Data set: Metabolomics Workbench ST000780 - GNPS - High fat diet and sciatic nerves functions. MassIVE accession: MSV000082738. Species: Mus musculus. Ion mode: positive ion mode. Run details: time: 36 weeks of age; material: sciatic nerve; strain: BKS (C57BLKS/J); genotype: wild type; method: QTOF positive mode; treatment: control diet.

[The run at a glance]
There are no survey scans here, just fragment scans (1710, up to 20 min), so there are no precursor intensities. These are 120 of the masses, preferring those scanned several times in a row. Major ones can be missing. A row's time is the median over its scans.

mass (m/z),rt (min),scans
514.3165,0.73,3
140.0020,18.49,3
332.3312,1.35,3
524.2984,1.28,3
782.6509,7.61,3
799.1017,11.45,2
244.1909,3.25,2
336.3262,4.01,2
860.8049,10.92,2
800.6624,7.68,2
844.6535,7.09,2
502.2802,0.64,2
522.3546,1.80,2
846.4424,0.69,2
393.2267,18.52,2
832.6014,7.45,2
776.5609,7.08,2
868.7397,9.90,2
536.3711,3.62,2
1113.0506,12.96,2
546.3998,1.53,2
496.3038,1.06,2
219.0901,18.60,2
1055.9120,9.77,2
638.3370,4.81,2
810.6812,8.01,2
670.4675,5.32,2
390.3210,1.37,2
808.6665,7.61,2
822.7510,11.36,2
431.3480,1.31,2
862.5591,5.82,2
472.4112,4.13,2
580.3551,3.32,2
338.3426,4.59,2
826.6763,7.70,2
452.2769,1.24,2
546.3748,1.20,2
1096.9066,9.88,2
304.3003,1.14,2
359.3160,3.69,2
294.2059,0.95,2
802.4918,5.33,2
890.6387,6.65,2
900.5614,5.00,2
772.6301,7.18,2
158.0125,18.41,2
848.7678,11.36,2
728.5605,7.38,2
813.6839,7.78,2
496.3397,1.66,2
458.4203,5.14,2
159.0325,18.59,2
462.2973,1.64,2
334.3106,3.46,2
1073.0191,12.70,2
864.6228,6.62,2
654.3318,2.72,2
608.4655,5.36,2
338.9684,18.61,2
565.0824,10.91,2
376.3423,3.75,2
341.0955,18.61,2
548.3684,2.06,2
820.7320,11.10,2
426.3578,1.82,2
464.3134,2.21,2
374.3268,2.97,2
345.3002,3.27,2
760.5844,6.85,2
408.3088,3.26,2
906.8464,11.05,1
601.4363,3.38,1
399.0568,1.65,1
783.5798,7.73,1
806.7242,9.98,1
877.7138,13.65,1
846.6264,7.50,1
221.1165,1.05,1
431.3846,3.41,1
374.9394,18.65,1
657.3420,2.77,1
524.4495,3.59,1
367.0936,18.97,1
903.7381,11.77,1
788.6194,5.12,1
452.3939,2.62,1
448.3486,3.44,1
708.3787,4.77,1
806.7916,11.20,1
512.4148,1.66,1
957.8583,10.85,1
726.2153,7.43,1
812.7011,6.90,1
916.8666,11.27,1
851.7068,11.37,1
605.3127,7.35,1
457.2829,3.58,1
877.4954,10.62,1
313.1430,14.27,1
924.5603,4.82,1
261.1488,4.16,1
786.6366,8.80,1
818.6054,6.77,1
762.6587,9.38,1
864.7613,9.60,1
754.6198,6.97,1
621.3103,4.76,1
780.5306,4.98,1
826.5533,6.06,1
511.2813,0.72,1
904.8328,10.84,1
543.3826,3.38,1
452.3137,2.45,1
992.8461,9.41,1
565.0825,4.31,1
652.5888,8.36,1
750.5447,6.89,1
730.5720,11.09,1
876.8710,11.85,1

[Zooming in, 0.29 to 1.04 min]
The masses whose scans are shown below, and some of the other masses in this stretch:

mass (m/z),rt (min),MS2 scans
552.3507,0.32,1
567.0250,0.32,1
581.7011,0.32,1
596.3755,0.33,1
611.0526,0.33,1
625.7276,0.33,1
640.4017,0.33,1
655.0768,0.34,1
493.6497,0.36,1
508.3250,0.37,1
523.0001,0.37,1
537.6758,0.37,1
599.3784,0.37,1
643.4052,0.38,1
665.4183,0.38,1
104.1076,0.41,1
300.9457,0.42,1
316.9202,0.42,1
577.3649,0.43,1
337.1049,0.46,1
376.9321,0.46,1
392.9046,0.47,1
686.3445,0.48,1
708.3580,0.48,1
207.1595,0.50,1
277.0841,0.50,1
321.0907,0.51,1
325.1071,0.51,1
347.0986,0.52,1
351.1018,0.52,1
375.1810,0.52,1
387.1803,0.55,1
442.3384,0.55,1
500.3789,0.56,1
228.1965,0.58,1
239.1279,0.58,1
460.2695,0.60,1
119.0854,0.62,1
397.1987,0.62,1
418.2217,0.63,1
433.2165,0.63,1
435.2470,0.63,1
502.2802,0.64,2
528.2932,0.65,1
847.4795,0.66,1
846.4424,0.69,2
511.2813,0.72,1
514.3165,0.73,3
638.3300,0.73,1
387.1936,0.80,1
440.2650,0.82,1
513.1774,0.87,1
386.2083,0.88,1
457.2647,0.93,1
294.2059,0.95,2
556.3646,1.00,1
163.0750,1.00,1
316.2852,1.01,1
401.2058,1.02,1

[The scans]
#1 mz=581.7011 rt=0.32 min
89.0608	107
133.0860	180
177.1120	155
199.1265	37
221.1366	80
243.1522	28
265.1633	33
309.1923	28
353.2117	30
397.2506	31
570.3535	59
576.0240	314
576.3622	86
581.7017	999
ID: By mass alone: 89.0608 C4H9O2+. Possible markers: 89.0608 (polyethylene glycol unit). Formula: undetermined. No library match.

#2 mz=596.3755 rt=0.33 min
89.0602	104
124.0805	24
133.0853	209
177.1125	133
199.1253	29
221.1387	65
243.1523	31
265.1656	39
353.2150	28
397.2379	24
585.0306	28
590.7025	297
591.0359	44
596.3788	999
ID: By mass alone: 89.0602 C4H9O2+. Possible markers: 89.0602 (polyethylene glycol unit). Formula: undetermined. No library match.

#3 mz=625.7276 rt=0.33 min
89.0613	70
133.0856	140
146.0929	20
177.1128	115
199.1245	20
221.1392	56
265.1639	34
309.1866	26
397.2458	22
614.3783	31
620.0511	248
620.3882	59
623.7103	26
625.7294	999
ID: Formula: undetermined. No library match.

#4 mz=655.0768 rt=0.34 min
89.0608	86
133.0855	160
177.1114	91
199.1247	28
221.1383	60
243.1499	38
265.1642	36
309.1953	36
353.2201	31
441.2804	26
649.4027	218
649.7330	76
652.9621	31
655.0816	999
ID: By mass alone: 89.0608 C4H9O2+. Possible markers: 89.0608 (polyethylene glycol unit). Formula: undetermined. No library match.

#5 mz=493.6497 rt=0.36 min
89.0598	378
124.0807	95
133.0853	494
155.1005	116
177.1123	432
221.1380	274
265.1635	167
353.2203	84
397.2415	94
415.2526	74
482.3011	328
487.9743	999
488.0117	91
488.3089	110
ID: By mass alone: 89.0598 C4H9O2+. Possible markers: 89.0598 (polyethylene glycol unit). Formula: undetermined. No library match.

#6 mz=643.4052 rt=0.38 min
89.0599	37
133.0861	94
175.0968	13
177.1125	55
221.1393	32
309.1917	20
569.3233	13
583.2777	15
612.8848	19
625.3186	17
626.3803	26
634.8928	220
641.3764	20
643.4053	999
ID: Mass differences fit NH3 to 626.3803. By mass alone: 89.0599 C4H9O2+. Possible markers: 89.0599 (polyethylene glycol unit). Formula: undetermined. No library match.

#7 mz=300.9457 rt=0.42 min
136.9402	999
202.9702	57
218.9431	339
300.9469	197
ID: Likely inorganic or metal-containing ion.

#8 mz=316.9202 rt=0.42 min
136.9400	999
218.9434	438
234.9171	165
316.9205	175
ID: Probably not a sample metabolite as such: salt cluster ion, C4H9O8PNaK2+.

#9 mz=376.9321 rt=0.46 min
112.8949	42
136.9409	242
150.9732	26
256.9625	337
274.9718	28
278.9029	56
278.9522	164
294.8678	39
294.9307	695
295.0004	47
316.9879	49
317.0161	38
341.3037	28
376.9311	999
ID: Likely inorganic or metal-containing ion.

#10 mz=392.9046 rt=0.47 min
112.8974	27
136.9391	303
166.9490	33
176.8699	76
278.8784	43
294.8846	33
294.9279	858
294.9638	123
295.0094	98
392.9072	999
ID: Likely inorganic or metal-containing ion. This scan alone may not settle the call.

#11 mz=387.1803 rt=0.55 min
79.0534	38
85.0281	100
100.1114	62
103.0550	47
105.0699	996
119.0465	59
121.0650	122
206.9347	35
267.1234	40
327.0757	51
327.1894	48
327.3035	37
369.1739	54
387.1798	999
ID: Ion C22H27O6+, likely [M+H]+ of C22H26O6; structure open. This scan alone may not settle the call.
Chance of each structure for C22H26O6 [M+H]+:
Cc1ccc(C2OC3COC(c4ccc(C)cc4)OC3C(C(O)CO)O2)cc1, p=0.46
Cc1ccc(C2OCC(C3OC(c4ccc(C)cc4)OC3C(O)CO)O2)cc1, p=0.05
Cc1ccc(C2OCC(C(O)C(O)C3COC(c4ccc(C)cc4)O3)O2)cc1, p=0.03
none of these, p=0.46
Peak formulas, by exact mass:
387.1798 C22H27O6+ (precursor)
121.0650 C8H9O+
105.0699 C8H9+
103.0550 C8H7+
85.0281 C4H5O2+

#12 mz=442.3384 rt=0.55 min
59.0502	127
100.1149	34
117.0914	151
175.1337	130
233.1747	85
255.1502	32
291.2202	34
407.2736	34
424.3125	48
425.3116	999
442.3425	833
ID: Mass differences fit NH3 to 425.3116. By mass alone: 59.0502 C3H7O+. Formula: undetermined. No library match.

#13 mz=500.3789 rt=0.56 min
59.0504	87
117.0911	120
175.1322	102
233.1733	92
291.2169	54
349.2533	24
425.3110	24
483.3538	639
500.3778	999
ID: [M+NH4]+ of C24H50O9; a weak lead is PPG (8), CC(O)COC(C)COC(C)COC(C)COC(C)COC(C)COC(C)COC(C)CO or something close to it. Likely class: Organooxygen compounds.
Chance of each structure for C24H50O9 [M+NH4]+:
PPG (8), CC(O)COC(C)COC(C)COC(C)COC(C)COC(C)COC(C)COC(C)CO, p=0.20
CC(O)COC(C)COC(C)COC(C)COCC(C)OCC(C)OCC(C)OCC(C)O, p=0.07
OCCCOCCCOCCCOCCCOCCCOCCCOCCCOCCCO, p=0.06
none of these, p=0.67
Peak formulas, by exact mass:
500.3778 C24H54NO9+ (precursor)
483.3538 C24H51O9+ (loss of NH3)
175.1322 C9H19O3+
117.0911 C6H13O2+
59.0504 C3H7O+

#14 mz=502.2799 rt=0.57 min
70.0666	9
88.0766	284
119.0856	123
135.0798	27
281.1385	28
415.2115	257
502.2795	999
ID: Candidate ion formulas, none certain: C28H40NO7+, score 0.64. If C28H40NO7+: fragment formulas: 415.2115 C24H31O6+, 281.1385 C15H21O5+, 135.0798 C9H11O+, 119.0856 C9H11+. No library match.

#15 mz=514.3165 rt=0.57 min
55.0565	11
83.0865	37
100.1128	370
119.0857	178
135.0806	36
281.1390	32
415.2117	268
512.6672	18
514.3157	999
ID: Candidate ion formulas, none certain: C30H44NO6+, score 0.63. If C30H44NO6+: assigned product ions: 415.2117 C24H31O6+, 281.1390 C15H21O5+, 135.0806 C9H11O+, 119.0857 C9H11+, 100.1128 C6H14N+, 83.0865 C6H11+. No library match.

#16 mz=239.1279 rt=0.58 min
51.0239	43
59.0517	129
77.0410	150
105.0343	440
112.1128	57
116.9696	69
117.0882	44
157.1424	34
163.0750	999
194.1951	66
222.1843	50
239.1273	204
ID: Ion C13H19O4+, likely [M+H]+ of C13H18O4; structure open. Likely class: Benzene and substituted derivatives. This scan alone may not settle the call.
Chance of each structure for C13H18O4 [M+H]+:
1-(2-hydroxypropoxy)propan-2-yl benzoate, CC(O)COCC(C)OC(=O)c1ccccc1, p=0.16
1-(1-hydroxypropan-2-yloxy)propan-2-yl benzoate, CC(CO)OCC(C)OC(=O)c1ccccc1, p=0.05
2-(2-hydroxypropoxy)propyl benzoate, CC(O)COC(C)COC(=O)c1ccccc1, p=0.03
3-(3-hydroxypropoxy)propyl benzoate, O=C(OCCCOCCCO)c1ccccc1, p=0.03
none of these, p=0.73
Peak formulas, by exact mass:
239.1273 C13H19O4+ (precursor)
163.0750 C10H11O2+ (loss of C3H8O2)
105.0343 C7H5O+
51.0239 C4H3+

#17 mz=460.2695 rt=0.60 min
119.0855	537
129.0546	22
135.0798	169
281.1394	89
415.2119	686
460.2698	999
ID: Ion formula probably C26H38NO6+.
Peak formulas, by exact mass:
460.2698 C26H38NO6+ (precursor)
415.2119 C24H31O6+ (loss of C2H7N)
281.1394 C15H21O5+
135.0798 C9H11O+
119.0855 C9H11+

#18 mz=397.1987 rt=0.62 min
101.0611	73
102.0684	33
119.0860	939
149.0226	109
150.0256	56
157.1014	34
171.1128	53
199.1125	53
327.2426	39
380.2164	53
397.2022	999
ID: Ion formula probably C24H29O5+.
Chance of each structure for C24H30O6 [M+H-H2O]+:
Dimethyldibenzylidene sorbitol, Cc1ccc(C2OC3COC(c4ccc(C)c(C)c4)OC3C(C(O)CO)O2)cc1C, p=0.18
Cc1cc(C)cc(C2OC3COC(c4cc(C)cc(C)c4)OC3C(C(O)CO)O2)c1, p=0.03
none of these, p=0.79
Peak formulas, by exact mass:
397.2022 C24H29O5+ (precursor)
199.1125 C14H15O+
149.0226 C8H5O3+
119.0860 C9H11+
101.0611 C5H9O2+

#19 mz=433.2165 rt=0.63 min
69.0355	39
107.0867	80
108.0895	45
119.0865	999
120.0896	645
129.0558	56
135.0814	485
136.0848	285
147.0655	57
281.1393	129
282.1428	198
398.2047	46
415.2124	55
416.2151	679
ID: By mass alone: 135.0814 C9H11O+, 129.0558 C6H9O3+, 119.0865 C9H11+, 107.0867 C8H11+. Candidate ion formulas, none certain: C19H33N2O9+, score 0.08. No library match.

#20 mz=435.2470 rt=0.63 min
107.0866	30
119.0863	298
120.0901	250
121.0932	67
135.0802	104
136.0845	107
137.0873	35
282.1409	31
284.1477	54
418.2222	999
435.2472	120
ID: Mass differences fit NH3 to 418.2222. By mass alone: 119.0863 C9H11+. Candidate ion formulas, none certain: C18H35N4O8+, score 0.16. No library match.

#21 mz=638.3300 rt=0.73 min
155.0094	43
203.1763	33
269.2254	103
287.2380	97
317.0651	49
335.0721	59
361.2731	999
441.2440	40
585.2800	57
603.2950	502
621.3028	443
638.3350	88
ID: Probably LPI 20:4, C29H49O12P, as [M+NH4]+.
Peak formulas, by exact mass:
638.3350 C29H53NO12P+ (precursor)
621.3028 C29H50O12P+ (loss of NH3)
603.2950 C29H48O11P+ (loss of H2O + NH3)
585.2800 C29H46O10P+ (loss of 2 H2O + NH3)
361.2731 C23H37O3+
287.2380 C20H31O+
269.2254 C20H29+

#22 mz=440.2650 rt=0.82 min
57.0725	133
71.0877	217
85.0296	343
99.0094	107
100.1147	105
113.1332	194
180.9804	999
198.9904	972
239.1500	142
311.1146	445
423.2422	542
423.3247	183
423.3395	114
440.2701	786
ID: [M+NH4]+ of C20H38O7S, probably Docusate, CCCCC(CC)COC(=O)CC(C(=O)OCC(CC)CCCC)S(=O)(=O)O.
Chance of each structure for C20H38O7S [M+NH4]+:
Docusate, CCCCC(CC)COC(=O)CC(C(=O)OCC(CC)CCCC)S(=O)(=O)O, p=0.74
1,4-dioctoxy-1,4-dioxobutane-2-sulfonic acid, CCCCCCCCOC(=O)CC(C(=O)OCCCCCCCC)S(=O)(=O)O, p=0.04
none of these, p=0.22
Peak formulas, by exact mass:
440.2701 C20H42NO7S+ (precursor)
423.2422 C20H39O7S+ (loss of NH3)
311.1146 C12H23O7S+
239.1500 C10H23O6+
198.9904 C4H7O7S+
180.9804 C4H5O6S+
113.1332 C8H17+ (*CC(CC)CCCC)
85.0296 C4H5O2+

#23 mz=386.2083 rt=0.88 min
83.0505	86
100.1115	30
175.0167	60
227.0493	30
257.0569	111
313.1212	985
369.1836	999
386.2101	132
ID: Ion formula probably C19H33NO5P+.
Peak formulas, by exact mass:
386.2101 C19H33NO5P+ (precursor)
369.1836 C19H30O5P+ (loss of NH3)
313.1212 C15H22O5P+ (loss of C4H11N)
257.0569 C11H14O5P+
175.0167 C6H8O4P+

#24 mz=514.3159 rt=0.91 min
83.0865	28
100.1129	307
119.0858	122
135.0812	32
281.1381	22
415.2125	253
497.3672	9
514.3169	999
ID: By mass alone: 119.0858 C9H11+, 100.1129 C6H14N+, 83.0865 C6H11+. Candidate ion formulas, none certain: C30H44NO6+, score 0.49. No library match.

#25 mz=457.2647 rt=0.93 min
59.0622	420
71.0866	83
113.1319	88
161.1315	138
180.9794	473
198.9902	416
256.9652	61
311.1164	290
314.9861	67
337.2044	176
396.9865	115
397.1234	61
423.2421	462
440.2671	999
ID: By mass alone: 113.1319 C8H17+, 71.0866 C5H11+. Formula: undetermined. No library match.

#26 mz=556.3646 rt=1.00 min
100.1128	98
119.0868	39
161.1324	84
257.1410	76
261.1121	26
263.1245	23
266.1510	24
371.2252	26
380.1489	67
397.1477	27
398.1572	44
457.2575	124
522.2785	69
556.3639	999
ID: By mass alone: 161.1324 C12H17+, 119.0868 C9H11+, 100.1128 C6H14N+. Candidate ion formulas, none certain: C33H50NO6+, score 0.15. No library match.

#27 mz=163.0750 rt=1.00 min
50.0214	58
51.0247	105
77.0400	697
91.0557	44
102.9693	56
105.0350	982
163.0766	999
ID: Ion formula probably C10H11O2+. May be an in-source fragment.

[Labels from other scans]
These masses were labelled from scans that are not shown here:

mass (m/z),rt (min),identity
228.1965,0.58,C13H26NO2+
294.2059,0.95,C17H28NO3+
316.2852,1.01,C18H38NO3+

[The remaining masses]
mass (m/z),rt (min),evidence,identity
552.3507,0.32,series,"likely an ethoxylated polymer, one of a series 44.026 Da apart in neutral mass"
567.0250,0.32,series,"likely an ethoxylated polymer, one of a series 44.026 Da apart in neutral mass"
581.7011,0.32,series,"likely an ethoxylated polymer, one of a series 44.026 Da apart in neutral mass"
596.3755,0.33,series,"likely an ethoxylated polymer, one of a series 44.026 Da apart in neutral mass"
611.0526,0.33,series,"likely an ethoxylated polymer, one of a series 44.026 Da apart in neutral mass"
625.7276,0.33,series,"likely an ethoxylated polymer, one of a series 44.026 Da apart in neutral mass"
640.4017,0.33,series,"likely an ethoxylated polymer, one of a series 44.026 Da apart in neutral mass"
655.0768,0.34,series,"likely an ethoxylated polymer, one of a series 44.026 Da apart in neutral mass"
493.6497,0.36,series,"likely an ethoxylated polymer, one of a series 44.026 Da apart in neutral mass"
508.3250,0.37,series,"likely an ethoxylated polymer, one of a series 44.026 Da apart in neutral mass"
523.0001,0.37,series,"likely an ethoxylated polymer, one of a series 44.026 Da apart in neutral mass"
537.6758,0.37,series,"likely an ethoxylated polymer, one of a series 44.026 Da apart in neutral mass"
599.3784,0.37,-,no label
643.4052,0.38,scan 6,no label
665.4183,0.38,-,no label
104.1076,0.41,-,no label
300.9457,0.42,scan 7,probably an inorganic or metal-containing ion
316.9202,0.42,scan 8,probably a salt cluster ion
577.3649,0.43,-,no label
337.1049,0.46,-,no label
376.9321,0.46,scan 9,probably an inorganic or metal-containing ion
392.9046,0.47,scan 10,probably an inorganic or metal-containing ion
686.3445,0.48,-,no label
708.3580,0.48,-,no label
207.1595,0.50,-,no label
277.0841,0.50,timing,probably [M+K]+ of the molecule that gives 239.1279 (C13H18O4)
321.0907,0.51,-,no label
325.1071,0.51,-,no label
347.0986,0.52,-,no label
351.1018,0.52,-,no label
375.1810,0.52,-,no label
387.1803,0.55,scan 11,probably C22H26O6 [M+H]+
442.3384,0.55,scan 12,no label
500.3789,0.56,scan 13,"tentatively PPG (8) or an isomer, C24H50O9 [M+NH4]+, usually a lab contaminant"
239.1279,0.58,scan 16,probably C13H18O4 [M+H]+
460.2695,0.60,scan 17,tentatively C26H38NO6+
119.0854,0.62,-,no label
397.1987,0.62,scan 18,tentatively C24H29O5+
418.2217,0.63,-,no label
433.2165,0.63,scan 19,no label
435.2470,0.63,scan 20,no label
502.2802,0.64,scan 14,no label
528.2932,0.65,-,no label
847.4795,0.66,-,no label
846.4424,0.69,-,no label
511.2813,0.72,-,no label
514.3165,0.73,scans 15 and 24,no label
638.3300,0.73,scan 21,"likely LPI 20:4, C29H49O12P [M+NH4]+"
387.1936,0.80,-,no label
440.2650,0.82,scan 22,"likely Docusate, C20H38O7S [M+NH4]+, usually a lab contaminant"
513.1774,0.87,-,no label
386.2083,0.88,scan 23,tentatively C19H33NO5P+
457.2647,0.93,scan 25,no label
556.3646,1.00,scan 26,no label
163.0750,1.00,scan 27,tentatively C10H11O2+
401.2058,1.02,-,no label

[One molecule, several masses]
- At 0.58 min, 2 masses probably come from one molecule, C13H18O4: 239.1279 [M+H]+ and 277.0841 [M+K]+.